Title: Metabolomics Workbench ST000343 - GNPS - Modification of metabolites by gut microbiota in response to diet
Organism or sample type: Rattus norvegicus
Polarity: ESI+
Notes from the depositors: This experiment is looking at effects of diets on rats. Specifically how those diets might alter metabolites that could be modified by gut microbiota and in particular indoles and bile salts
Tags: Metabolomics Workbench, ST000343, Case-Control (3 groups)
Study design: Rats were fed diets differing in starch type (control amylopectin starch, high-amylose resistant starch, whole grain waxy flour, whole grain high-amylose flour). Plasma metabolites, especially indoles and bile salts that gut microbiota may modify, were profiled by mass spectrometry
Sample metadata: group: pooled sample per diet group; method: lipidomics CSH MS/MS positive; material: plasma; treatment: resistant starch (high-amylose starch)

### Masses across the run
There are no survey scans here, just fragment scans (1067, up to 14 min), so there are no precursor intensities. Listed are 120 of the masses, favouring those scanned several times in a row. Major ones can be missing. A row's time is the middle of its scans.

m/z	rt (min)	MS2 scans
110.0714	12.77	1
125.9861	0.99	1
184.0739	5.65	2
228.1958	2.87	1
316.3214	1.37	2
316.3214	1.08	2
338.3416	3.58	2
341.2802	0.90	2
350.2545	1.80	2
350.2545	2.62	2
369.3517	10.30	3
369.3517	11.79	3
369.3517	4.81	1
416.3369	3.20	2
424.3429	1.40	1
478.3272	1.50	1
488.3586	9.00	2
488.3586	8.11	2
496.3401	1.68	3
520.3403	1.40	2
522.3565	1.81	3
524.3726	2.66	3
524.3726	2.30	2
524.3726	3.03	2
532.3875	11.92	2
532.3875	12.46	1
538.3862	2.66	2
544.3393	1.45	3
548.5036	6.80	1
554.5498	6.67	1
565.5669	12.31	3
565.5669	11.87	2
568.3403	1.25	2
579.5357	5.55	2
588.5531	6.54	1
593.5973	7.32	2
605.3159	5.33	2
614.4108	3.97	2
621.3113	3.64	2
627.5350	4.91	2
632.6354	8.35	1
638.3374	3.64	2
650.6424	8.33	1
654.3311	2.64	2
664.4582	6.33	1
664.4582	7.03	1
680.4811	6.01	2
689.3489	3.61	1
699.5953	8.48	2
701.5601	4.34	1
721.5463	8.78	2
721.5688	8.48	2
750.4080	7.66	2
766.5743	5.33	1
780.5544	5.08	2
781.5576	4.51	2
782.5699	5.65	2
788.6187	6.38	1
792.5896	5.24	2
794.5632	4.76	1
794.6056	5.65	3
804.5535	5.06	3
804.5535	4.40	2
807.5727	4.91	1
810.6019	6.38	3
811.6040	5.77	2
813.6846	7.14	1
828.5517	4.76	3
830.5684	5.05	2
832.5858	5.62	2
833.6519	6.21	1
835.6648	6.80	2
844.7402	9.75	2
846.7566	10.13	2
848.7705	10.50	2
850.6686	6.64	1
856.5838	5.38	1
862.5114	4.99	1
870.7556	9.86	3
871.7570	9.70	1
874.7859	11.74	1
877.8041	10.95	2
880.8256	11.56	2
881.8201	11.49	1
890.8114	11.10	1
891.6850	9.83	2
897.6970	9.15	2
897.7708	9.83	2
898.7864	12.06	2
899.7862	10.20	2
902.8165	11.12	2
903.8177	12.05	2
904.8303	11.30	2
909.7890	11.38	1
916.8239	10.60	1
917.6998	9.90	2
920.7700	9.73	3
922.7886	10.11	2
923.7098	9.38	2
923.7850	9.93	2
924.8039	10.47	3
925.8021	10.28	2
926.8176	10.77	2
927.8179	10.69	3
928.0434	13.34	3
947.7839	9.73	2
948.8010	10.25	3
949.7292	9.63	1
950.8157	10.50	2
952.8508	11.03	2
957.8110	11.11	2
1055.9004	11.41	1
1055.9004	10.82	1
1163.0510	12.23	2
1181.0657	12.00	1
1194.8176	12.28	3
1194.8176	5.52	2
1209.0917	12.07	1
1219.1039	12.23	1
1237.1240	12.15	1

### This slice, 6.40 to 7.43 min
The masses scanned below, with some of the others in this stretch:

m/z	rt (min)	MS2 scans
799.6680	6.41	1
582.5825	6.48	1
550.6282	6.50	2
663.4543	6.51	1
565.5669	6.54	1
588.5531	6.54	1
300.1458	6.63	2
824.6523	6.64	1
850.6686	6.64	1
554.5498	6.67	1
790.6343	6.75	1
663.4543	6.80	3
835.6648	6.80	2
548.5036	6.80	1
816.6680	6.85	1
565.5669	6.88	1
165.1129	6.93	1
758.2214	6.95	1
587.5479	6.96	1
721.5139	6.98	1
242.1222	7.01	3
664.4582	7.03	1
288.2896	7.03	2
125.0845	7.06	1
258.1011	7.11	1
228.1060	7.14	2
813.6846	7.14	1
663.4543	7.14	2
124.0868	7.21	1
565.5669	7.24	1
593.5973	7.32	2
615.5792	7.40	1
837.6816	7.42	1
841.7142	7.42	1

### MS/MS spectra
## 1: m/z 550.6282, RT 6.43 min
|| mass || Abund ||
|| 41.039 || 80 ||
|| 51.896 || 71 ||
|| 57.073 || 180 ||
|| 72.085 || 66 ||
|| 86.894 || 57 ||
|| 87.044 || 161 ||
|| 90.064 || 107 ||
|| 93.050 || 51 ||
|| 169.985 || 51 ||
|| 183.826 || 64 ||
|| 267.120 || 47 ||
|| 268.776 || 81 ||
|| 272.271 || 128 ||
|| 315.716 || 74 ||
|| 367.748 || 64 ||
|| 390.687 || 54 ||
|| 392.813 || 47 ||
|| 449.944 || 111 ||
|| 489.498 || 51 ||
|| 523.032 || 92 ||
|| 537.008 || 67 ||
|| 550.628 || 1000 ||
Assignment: Low-mass fragments fit 87.044 C4H7O2+, 41.039 C3H5+. Formula: undetermined. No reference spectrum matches.

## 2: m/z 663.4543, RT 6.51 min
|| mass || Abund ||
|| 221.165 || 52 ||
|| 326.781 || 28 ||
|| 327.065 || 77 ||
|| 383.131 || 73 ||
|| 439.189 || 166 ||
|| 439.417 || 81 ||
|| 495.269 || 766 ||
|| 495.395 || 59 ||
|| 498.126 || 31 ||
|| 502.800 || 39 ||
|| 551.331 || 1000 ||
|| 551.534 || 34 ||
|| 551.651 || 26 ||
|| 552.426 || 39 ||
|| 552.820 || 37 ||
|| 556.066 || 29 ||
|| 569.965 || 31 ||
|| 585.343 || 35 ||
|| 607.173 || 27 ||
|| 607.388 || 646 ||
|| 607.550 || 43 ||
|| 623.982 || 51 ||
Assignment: Ion formula C42H64O4P+; adduct and structure open. This scan alone may not settle the call.

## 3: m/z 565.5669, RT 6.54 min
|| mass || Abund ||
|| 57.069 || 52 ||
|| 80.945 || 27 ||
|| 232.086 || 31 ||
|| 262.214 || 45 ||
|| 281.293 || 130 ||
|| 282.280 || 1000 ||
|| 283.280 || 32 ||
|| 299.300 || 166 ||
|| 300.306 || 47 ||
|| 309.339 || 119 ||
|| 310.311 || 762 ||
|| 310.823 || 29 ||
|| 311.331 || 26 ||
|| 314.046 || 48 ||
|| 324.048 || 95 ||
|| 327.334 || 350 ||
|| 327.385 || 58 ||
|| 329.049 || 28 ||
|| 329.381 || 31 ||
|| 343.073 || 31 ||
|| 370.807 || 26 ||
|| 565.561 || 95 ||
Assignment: Ion formula C36H73N2O2+; adduct and structure open. This scan alone may not settle the call.

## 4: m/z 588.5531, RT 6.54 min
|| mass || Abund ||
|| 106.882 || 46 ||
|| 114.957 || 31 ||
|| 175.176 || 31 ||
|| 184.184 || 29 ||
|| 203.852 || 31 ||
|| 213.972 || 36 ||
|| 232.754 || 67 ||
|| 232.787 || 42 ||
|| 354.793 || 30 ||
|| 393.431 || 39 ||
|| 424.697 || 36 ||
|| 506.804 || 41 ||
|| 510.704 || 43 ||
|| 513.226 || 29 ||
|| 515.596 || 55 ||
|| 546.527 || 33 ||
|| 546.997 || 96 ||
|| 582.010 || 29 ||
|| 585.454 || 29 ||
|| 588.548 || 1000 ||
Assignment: Likely inorganic or metal-containing ion. (p = 0.65)

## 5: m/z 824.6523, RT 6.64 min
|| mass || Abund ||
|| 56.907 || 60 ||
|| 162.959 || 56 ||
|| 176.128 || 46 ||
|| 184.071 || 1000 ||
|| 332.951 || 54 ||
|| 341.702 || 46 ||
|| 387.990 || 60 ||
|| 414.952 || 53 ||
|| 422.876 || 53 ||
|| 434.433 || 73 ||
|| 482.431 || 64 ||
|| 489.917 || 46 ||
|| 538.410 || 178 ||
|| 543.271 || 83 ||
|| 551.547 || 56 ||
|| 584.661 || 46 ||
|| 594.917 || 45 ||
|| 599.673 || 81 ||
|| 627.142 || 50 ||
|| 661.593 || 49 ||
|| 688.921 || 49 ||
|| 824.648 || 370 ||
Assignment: Ion formula probably C48H91NO7P+.

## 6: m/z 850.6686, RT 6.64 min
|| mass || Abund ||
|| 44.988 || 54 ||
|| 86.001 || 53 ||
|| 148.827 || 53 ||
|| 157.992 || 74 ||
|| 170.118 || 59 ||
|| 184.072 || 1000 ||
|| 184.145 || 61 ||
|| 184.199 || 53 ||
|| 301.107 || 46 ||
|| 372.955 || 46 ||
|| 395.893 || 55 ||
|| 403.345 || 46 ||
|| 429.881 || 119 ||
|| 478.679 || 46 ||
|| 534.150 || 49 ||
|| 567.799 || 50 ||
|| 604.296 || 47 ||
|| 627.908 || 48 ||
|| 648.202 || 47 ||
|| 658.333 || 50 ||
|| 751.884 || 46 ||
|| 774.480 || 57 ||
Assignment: ether phosphatidylcholine; PC O-42:5; C50H92NO7P; [M+H]+.

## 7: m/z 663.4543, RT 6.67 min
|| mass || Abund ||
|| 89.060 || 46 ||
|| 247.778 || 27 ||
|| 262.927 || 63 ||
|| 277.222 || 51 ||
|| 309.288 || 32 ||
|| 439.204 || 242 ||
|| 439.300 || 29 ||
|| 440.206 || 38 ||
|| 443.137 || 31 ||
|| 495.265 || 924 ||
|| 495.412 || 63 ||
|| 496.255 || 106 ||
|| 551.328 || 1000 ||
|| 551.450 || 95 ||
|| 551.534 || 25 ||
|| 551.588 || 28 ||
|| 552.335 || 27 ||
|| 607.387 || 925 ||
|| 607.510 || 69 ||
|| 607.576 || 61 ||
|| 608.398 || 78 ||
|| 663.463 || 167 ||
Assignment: Tris(2,4-di-tert-butylphenyl)phosphate, CC(C)(C)c1ccc(OP(=O)(Oc2ccc(C(C)(C)C)cc2C(C)(C)C)Oc2ccc(C(C)(C)C)cc2C(C)(C)C)c(C(C)(C)C)c1; C42H63O4P, [M+H]+. No standard was run. (p = 0.91).
Fragment ions:
- 495.265 C30H40O4P+
- 551.328 C34H48O4P+
- 607.387 C38H56O4P+ loss of C4H8
Possible structures for C42H63O4P [M+H]+ (probability):
- Tris(2,4-di-tert-butylphenyl)phosphate, CC(C)(C)c1ccc(OP(=O)(Oc2ccc(C(C)(C)C)cc2C(C)(C)C)Oc2ccc(C(C)(C)C)cc2C(C)(C)C)c(C(C)(C)C)c1: 0.91
- something else: 0.09

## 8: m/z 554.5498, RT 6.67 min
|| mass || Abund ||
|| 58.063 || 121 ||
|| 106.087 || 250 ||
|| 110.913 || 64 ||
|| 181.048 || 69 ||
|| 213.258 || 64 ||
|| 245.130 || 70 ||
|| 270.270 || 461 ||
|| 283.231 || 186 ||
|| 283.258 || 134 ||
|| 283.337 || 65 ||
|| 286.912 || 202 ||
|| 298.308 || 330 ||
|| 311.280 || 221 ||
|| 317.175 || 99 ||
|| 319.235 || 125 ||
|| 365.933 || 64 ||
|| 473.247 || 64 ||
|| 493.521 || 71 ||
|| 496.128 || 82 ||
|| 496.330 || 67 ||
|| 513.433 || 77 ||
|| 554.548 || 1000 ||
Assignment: Ion formula probably C35H72NO3+. This scan alone may not settle the call.

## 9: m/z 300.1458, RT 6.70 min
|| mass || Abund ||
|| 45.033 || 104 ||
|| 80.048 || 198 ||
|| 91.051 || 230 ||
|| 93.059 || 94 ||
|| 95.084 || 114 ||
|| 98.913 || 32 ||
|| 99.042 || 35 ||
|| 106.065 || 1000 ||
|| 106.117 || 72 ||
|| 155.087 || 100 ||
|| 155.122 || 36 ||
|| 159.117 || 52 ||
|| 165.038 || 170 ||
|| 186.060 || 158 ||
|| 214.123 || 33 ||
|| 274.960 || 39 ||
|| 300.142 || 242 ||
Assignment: Low-mass fragments fit 106.065 C7H8N+, 45.033 C2H5O+. Formula: undetermined. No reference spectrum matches.

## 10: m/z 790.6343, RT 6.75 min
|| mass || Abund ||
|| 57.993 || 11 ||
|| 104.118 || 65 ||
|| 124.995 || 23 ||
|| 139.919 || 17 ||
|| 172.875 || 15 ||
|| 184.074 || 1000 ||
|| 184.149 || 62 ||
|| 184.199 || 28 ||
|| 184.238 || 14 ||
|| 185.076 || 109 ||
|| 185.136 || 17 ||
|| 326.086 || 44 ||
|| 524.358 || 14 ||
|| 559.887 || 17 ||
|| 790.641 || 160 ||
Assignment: Fragments are those of a phosphatidylcholine. Mass fits PC 36:0, C44H88NO8P, as [M+H]+. Sum composition; the individual chains are not resolved.
Fragment ions:
- 184.074 C5H15NO4P+

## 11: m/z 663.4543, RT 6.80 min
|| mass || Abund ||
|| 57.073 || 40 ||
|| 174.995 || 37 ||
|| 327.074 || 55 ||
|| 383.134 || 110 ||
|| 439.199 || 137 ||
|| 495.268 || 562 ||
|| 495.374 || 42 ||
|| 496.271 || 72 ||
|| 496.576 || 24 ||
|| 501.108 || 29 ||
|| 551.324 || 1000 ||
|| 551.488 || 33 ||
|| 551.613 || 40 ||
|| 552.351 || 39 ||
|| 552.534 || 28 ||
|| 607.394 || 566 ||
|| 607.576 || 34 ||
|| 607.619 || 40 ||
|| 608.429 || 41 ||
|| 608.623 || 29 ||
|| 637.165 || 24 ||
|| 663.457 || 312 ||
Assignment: Ion formula C42H64O4P+; adduct and structure open. This scan alone may not settle the call.

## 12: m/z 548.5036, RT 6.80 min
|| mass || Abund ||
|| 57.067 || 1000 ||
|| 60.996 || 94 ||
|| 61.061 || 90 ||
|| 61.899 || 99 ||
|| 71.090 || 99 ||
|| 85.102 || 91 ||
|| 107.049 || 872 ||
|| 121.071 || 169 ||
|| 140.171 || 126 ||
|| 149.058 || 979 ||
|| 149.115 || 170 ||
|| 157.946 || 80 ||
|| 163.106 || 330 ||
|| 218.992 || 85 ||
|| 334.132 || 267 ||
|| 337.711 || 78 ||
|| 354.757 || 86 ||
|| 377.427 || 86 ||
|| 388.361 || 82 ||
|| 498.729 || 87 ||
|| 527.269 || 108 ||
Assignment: Ion formula probably C35H66NO3+. The call may need more than this one scan. Some main peaks are unassigned, so the spectrum may be mixed.

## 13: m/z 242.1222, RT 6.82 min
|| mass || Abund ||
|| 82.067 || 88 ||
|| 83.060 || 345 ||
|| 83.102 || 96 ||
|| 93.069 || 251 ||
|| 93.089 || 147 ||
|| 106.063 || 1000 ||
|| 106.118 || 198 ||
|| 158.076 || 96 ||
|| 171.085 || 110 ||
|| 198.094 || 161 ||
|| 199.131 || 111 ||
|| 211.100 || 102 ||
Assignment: Low-mass fragments fit 93.069 C7H9+, 83.060 C4H7N2+. Formula: undetermined. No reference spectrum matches.

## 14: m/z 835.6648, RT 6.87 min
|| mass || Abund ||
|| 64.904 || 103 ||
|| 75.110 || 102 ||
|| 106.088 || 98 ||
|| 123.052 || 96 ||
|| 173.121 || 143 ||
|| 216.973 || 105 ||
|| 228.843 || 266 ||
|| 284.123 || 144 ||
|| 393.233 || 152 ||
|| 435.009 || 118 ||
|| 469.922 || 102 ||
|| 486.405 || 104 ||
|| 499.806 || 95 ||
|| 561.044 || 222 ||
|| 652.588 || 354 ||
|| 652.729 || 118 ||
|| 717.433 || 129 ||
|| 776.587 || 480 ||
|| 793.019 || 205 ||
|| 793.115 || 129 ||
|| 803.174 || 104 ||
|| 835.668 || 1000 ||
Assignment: Ion formula probably C47H93N2NaO6P+. This scan alone may not settle the call.

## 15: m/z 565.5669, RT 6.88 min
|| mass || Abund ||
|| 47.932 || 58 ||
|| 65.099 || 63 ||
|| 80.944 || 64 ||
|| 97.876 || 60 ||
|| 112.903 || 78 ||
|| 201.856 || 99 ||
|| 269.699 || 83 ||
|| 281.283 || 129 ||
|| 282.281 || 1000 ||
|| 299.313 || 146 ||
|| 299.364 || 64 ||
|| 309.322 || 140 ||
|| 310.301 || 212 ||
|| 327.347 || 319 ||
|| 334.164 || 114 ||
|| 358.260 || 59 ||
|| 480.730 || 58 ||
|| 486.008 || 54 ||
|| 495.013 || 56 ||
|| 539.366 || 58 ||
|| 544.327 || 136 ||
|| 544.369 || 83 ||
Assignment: Ion formula probably C36H73N2O2+. This scan alone may not settle the call.

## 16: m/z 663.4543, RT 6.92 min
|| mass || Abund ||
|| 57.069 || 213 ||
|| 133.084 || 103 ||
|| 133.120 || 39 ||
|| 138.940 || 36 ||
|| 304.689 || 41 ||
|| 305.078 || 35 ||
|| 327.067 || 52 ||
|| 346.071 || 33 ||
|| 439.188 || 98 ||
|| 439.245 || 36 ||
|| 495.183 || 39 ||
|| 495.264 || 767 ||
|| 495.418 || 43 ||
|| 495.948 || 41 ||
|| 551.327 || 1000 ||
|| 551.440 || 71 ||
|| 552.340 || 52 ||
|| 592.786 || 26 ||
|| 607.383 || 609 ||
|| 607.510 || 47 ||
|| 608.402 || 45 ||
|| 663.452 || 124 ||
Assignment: Likely Tris(2,4-di-tert-butylphenyl)phosphate, CC(C)(C)c1ccc(OP(=O)(Oc2ccc(C(C)(C)C)cc2C(C)(C)C)Oc2ccc(C(C)(C)C)cc2C(C)(C)C)c(C(C)(C)C)c1 (C42H63O4P, [M+H]+). This scan alone may not settle the call. (p = 0.74).
Fragment ions:
- 57.069 C4H9+ from *C(C)(C)C
- 495.264 C30H40O4P+
- 551.327 C34H48O4P+
- 663.452 C42H64O4P+ (precursor)
Possible structures for C42H63O4P [M+H]+ (probability):
- Tris(2,4-di-tert-butylphenyl)phosphate, CC(C)(C)c1ccc(OP(=O)(Oc2ccc(C(C)(C)C)cc2C(C)(C)C)Oc2ccc(C(C)(C)C)cc2C(C)(C)C)c(C(C)(C)C)c1: 0.74
- tris(3,5-ditert-butylphenyl) phosphate, CC(C)(C)c1cc(OP(=O)(Oc2cc(C(C)(C)C)cc(C(C)(C)C)c2)Oc2cc(C(C)(C)C)cc(C(C)(C)C)c2)cc(C(C)(C)C)c1: 0.04
- something else: 0.22

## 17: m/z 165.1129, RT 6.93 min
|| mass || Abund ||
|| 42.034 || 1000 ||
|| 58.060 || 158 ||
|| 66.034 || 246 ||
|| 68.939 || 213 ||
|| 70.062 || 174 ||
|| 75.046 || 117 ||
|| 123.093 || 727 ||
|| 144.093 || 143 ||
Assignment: Low-mass fragments fit 66.034 C4H4N+, 42.034 C2H4N+. Formula: undetermined. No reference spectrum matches.

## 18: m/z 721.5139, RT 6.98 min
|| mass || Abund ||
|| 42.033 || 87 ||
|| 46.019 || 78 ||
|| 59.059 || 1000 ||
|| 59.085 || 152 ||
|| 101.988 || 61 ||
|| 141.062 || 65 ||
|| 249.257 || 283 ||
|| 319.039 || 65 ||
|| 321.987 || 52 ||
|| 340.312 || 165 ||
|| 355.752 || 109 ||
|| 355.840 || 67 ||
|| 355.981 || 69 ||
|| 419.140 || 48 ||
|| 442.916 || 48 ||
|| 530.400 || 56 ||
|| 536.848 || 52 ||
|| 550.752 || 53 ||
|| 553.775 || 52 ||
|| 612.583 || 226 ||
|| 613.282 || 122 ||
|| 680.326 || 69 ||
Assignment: Low-mass fragments fit 59.085 C4H11+, 42.033 C2H4N+. Formula: undetermined. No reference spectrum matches.

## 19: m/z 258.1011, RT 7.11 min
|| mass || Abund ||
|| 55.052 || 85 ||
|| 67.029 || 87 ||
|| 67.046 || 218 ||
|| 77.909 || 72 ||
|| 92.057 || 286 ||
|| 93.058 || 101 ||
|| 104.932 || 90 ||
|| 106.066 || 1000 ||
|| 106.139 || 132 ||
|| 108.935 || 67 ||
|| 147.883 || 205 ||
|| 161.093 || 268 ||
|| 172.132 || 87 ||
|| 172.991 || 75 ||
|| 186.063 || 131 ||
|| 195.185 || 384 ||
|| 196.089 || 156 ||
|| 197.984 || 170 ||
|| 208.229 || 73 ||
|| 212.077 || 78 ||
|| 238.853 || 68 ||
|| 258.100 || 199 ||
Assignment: Low-mass fragments fit 67.029 C3H3N2+. Formula: undetermined. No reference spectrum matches.

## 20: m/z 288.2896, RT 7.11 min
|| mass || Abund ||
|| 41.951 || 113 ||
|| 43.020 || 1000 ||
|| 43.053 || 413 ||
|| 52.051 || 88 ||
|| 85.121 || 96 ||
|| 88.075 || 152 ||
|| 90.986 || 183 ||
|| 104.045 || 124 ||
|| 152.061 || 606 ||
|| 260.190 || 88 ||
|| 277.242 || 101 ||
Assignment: Ion formula probably C17H38NO2+. Some main peaks are unassigned, so the spectrum may be mixed.

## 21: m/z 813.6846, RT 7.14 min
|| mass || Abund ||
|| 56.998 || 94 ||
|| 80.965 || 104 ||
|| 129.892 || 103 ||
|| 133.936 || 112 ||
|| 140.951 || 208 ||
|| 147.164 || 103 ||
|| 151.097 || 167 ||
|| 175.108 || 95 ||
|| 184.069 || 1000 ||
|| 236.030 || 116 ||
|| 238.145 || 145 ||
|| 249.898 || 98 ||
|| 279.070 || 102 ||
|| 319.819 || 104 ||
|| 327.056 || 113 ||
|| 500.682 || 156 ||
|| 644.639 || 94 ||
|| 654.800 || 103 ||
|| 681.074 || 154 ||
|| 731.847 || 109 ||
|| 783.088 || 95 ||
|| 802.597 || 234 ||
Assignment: Ion formula probably C47H94N2O6P+.

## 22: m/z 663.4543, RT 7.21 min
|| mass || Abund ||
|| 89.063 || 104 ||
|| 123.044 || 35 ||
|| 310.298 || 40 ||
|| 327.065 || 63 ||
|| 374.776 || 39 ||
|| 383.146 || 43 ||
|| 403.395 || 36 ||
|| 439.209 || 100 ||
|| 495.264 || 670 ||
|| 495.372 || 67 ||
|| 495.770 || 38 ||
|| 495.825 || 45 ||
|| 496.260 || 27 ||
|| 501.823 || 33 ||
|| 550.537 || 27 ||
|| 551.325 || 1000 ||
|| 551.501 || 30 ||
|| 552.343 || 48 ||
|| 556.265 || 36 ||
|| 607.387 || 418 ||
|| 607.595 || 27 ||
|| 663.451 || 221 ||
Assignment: Tris(2,4-di-tert-butylphenyl)phosphate, CC(C)(C)c1ccc(OP(=O)(Oc2ccc(C(C)(C)C)cc2C(C)(C)C)Oc2ccc(C(C)(C)C)cc2C(C)(C)C)c(C(C)(C)C)c1; C42H63O4P, [M+H]+. No standard was run. (p = 0.90).
Fragment ions:
- 495.264 C30H40O4P+
- 551.325 C34H48O4P+
- 663.451 C42H64O4P+ (precursor)
Possible structures for C42H63O4P [M+H]+ (probability):
- Tris(2,4-di-tert-butylphenyl)phosphate, CC(C)(C)c1ccc(OP(=O)(Oc2ccc(C(C)(C)C)cc2C(C)(C)C)Oc2ccc(C(C)(C)C)cc2C(C)(C)C)c(C(C)(C)C)c1: 0.90
- something else: 0.10

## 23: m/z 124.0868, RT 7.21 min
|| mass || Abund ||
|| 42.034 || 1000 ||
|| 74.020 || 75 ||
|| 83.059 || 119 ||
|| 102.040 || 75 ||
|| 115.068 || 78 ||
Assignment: Likely 3,3'-Iminobispropanenitrile, N#CCCNCCC#N (C6H9N3, [M+H]+). (p = 0.90).
Fragment ions:
- 42.034 C2H4N+ loss of C4H6N2
Possible structures for C6H9N3 [M+H]+ (probability):
- 3,3'-Iminobispropanenitrile, N#CCCNCCC#N: 0.90
- something else: 0.10

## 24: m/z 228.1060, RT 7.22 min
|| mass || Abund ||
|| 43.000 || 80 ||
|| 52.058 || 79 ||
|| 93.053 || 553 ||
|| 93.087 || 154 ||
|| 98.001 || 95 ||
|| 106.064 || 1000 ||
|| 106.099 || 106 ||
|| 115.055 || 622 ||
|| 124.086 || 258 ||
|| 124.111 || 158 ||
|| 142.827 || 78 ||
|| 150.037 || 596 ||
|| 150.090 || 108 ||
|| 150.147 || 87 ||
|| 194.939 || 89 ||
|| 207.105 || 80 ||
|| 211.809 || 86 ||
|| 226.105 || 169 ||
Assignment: Ion formula probably C11H18NO2S+. The call may need more than this one scan.

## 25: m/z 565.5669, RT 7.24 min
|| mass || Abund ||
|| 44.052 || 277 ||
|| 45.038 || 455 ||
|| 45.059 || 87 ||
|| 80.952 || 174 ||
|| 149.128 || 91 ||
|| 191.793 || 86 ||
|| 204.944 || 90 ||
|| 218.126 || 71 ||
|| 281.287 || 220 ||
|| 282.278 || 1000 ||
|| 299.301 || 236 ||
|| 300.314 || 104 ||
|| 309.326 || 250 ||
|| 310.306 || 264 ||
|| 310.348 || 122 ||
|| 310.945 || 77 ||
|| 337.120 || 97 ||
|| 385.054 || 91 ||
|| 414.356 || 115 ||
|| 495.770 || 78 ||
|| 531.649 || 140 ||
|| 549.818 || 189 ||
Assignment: Ion formula probably C36H73N2O2+. Some main peaks are unassigned, so the spectrum may be mixed.

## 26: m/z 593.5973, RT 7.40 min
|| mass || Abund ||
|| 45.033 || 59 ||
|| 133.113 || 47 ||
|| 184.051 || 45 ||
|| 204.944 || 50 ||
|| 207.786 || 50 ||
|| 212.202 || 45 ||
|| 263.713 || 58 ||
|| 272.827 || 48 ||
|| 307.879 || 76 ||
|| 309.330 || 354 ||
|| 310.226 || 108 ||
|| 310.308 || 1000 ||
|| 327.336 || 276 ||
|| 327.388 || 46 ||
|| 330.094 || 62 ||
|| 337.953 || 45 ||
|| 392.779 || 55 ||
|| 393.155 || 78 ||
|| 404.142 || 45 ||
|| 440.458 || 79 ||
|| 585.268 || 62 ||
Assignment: Ion formula probably C38H77N2O2+. This scan alone may not settle the call.

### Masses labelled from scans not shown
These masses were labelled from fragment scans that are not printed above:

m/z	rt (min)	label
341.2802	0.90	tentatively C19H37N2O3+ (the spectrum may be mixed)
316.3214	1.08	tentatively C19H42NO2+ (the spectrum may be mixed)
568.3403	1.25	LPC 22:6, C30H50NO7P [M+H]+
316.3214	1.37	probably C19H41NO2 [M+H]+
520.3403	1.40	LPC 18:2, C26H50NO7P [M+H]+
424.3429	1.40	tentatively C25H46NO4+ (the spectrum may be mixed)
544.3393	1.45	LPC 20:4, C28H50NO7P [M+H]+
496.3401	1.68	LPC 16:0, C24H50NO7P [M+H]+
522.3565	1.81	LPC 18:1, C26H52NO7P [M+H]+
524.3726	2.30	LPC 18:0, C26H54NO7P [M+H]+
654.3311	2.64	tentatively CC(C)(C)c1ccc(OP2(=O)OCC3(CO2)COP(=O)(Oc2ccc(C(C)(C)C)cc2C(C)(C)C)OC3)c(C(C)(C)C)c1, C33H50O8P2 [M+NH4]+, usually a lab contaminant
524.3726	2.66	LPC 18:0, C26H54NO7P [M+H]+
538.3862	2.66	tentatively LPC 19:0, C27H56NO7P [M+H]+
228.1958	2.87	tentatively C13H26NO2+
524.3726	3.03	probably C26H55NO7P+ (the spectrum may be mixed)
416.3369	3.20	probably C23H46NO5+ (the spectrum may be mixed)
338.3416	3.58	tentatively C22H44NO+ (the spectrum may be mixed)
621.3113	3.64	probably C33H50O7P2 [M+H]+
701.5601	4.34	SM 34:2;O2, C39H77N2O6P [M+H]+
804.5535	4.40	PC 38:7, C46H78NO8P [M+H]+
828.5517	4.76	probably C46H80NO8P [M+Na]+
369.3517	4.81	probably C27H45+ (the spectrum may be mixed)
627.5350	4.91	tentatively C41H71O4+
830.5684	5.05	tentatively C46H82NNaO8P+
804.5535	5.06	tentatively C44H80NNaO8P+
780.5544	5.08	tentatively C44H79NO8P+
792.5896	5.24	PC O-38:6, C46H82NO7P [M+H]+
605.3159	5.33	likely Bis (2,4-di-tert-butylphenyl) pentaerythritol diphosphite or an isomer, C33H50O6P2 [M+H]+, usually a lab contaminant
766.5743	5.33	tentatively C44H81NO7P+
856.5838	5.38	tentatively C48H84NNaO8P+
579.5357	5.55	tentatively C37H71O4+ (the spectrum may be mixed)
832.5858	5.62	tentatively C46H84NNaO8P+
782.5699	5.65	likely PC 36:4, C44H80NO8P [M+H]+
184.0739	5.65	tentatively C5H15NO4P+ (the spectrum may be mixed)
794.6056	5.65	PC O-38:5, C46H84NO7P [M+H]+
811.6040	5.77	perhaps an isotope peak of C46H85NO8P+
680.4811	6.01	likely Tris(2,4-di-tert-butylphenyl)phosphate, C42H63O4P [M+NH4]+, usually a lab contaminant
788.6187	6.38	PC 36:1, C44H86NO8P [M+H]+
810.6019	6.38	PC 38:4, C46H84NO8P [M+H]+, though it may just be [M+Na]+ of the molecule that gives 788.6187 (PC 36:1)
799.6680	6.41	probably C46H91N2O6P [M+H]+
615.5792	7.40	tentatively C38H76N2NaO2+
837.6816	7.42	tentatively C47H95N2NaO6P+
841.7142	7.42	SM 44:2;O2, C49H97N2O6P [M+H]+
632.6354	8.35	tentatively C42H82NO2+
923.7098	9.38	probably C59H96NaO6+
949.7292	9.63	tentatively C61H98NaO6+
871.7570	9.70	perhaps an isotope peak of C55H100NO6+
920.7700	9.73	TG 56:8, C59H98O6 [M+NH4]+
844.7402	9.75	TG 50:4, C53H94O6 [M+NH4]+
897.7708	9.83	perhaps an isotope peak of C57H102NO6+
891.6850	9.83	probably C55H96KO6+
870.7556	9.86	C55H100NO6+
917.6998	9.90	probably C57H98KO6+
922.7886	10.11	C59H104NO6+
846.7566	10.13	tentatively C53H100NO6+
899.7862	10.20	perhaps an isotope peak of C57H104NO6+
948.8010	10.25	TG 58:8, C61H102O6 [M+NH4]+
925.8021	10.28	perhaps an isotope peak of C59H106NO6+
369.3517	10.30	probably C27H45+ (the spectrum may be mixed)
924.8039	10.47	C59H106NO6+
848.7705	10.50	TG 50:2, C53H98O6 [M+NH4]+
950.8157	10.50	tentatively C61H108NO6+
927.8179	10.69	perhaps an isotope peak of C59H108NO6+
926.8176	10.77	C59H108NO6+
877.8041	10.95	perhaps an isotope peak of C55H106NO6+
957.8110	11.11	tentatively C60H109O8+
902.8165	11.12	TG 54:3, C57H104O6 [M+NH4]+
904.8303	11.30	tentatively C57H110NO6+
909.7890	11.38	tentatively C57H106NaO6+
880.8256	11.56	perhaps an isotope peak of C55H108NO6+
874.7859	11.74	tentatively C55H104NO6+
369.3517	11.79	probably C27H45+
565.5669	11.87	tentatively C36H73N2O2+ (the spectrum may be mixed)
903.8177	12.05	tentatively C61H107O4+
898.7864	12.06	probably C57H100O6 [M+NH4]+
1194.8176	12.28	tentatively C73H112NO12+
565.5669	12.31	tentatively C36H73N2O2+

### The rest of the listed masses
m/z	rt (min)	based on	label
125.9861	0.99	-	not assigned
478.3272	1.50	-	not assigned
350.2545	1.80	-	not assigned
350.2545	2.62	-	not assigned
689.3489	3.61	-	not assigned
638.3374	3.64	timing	probably [M+NH4]+ of the molecule that gives 621.3113 (C33H50O7P2)
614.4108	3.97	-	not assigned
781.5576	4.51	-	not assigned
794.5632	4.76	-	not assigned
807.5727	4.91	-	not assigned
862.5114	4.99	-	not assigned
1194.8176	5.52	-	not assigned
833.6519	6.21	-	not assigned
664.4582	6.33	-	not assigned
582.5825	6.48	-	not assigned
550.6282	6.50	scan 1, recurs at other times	not assigned (perhaps background, or a peak's tail)
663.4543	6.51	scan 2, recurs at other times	probably C42H64O4P+ (perhaps background, or a peak's tail)
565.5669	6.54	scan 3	probably C36H73N2O2+
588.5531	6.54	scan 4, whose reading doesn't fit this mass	not assigned
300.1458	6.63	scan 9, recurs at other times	not assigned (perhaps background, or a peak's tail)
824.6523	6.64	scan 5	tentatively C48H91NO7P+
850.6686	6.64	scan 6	PC O-42:5, C50H92NO7P [M+H]+
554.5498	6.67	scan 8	tentatively C35H72NO3+
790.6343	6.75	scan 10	PC 36:0, C44H88NO8P [M+H]+
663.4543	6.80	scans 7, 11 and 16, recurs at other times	Tris(2,4-di-tert-butylphenyl)phosphate, C42H63O4P [M+H]+, usually a lab contaminant (perhaps background, or a peak's tail)
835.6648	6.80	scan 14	tentatively C47H93N2NaO6P+
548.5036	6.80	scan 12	tentatively C35H66NO3+ (the spectrum may be mixed)
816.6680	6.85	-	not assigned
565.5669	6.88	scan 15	tentatively C36H73N2O2+
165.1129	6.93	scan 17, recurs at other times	not assigned (perhaps background, or a peak's tail)
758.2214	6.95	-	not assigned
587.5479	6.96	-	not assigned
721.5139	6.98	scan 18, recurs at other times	not assigned (perhaps background, or a peak's tail)
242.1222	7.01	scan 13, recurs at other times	not assigned (perhaps background, or a peak's tail)
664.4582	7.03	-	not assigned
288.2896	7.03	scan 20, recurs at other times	tentatively C17H38NO2+ (the spectrum may be mixed) (perhaps background, or a peak's tail)
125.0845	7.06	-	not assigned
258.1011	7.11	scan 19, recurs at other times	not assigned (perhaps background, or a peak's tail)
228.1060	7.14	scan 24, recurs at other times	tentatively C11H18NO2S+ (perhaps background, or a peak's tail)
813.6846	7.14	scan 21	tentatively C47H94N2O6P+
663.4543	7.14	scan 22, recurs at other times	Tris(2,4-di-tert-butylphenyl)phosphate, C42H63O4P [M+H]+, usually a lab contaminant (perhaps background, or a peak's tail)
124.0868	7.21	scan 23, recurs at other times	likely 3,3'-Iminobispropanenitrile, C6H9N3 [M+H]+ (perhaps background, or a peak's tail)
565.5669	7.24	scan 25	tentatively C36H73N2O2+ (the spectrum may be mixed)
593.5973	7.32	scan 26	tentatively C38H77N2O2+
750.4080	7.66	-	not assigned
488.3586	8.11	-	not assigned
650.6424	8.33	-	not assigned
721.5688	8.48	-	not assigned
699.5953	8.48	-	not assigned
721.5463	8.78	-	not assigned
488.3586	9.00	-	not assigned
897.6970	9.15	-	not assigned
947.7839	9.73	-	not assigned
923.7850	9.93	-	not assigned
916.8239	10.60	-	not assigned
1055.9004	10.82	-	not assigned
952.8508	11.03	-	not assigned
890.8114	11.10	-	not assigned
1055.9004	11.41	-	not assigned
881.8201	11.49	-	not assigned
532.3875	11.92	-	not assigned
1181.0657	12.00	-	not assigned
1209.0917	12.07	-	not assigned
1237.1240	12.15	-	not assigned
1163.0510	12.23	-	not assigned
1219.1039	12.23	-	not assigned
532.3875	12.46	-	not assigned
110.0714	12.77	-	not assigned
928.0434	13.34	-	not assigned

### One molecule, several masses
- At 3.64 min, 2 masses probably come from one molecule, C33H50O7P2: 621.3113 [M+H]+ and 638.3374 [M+NH4]+.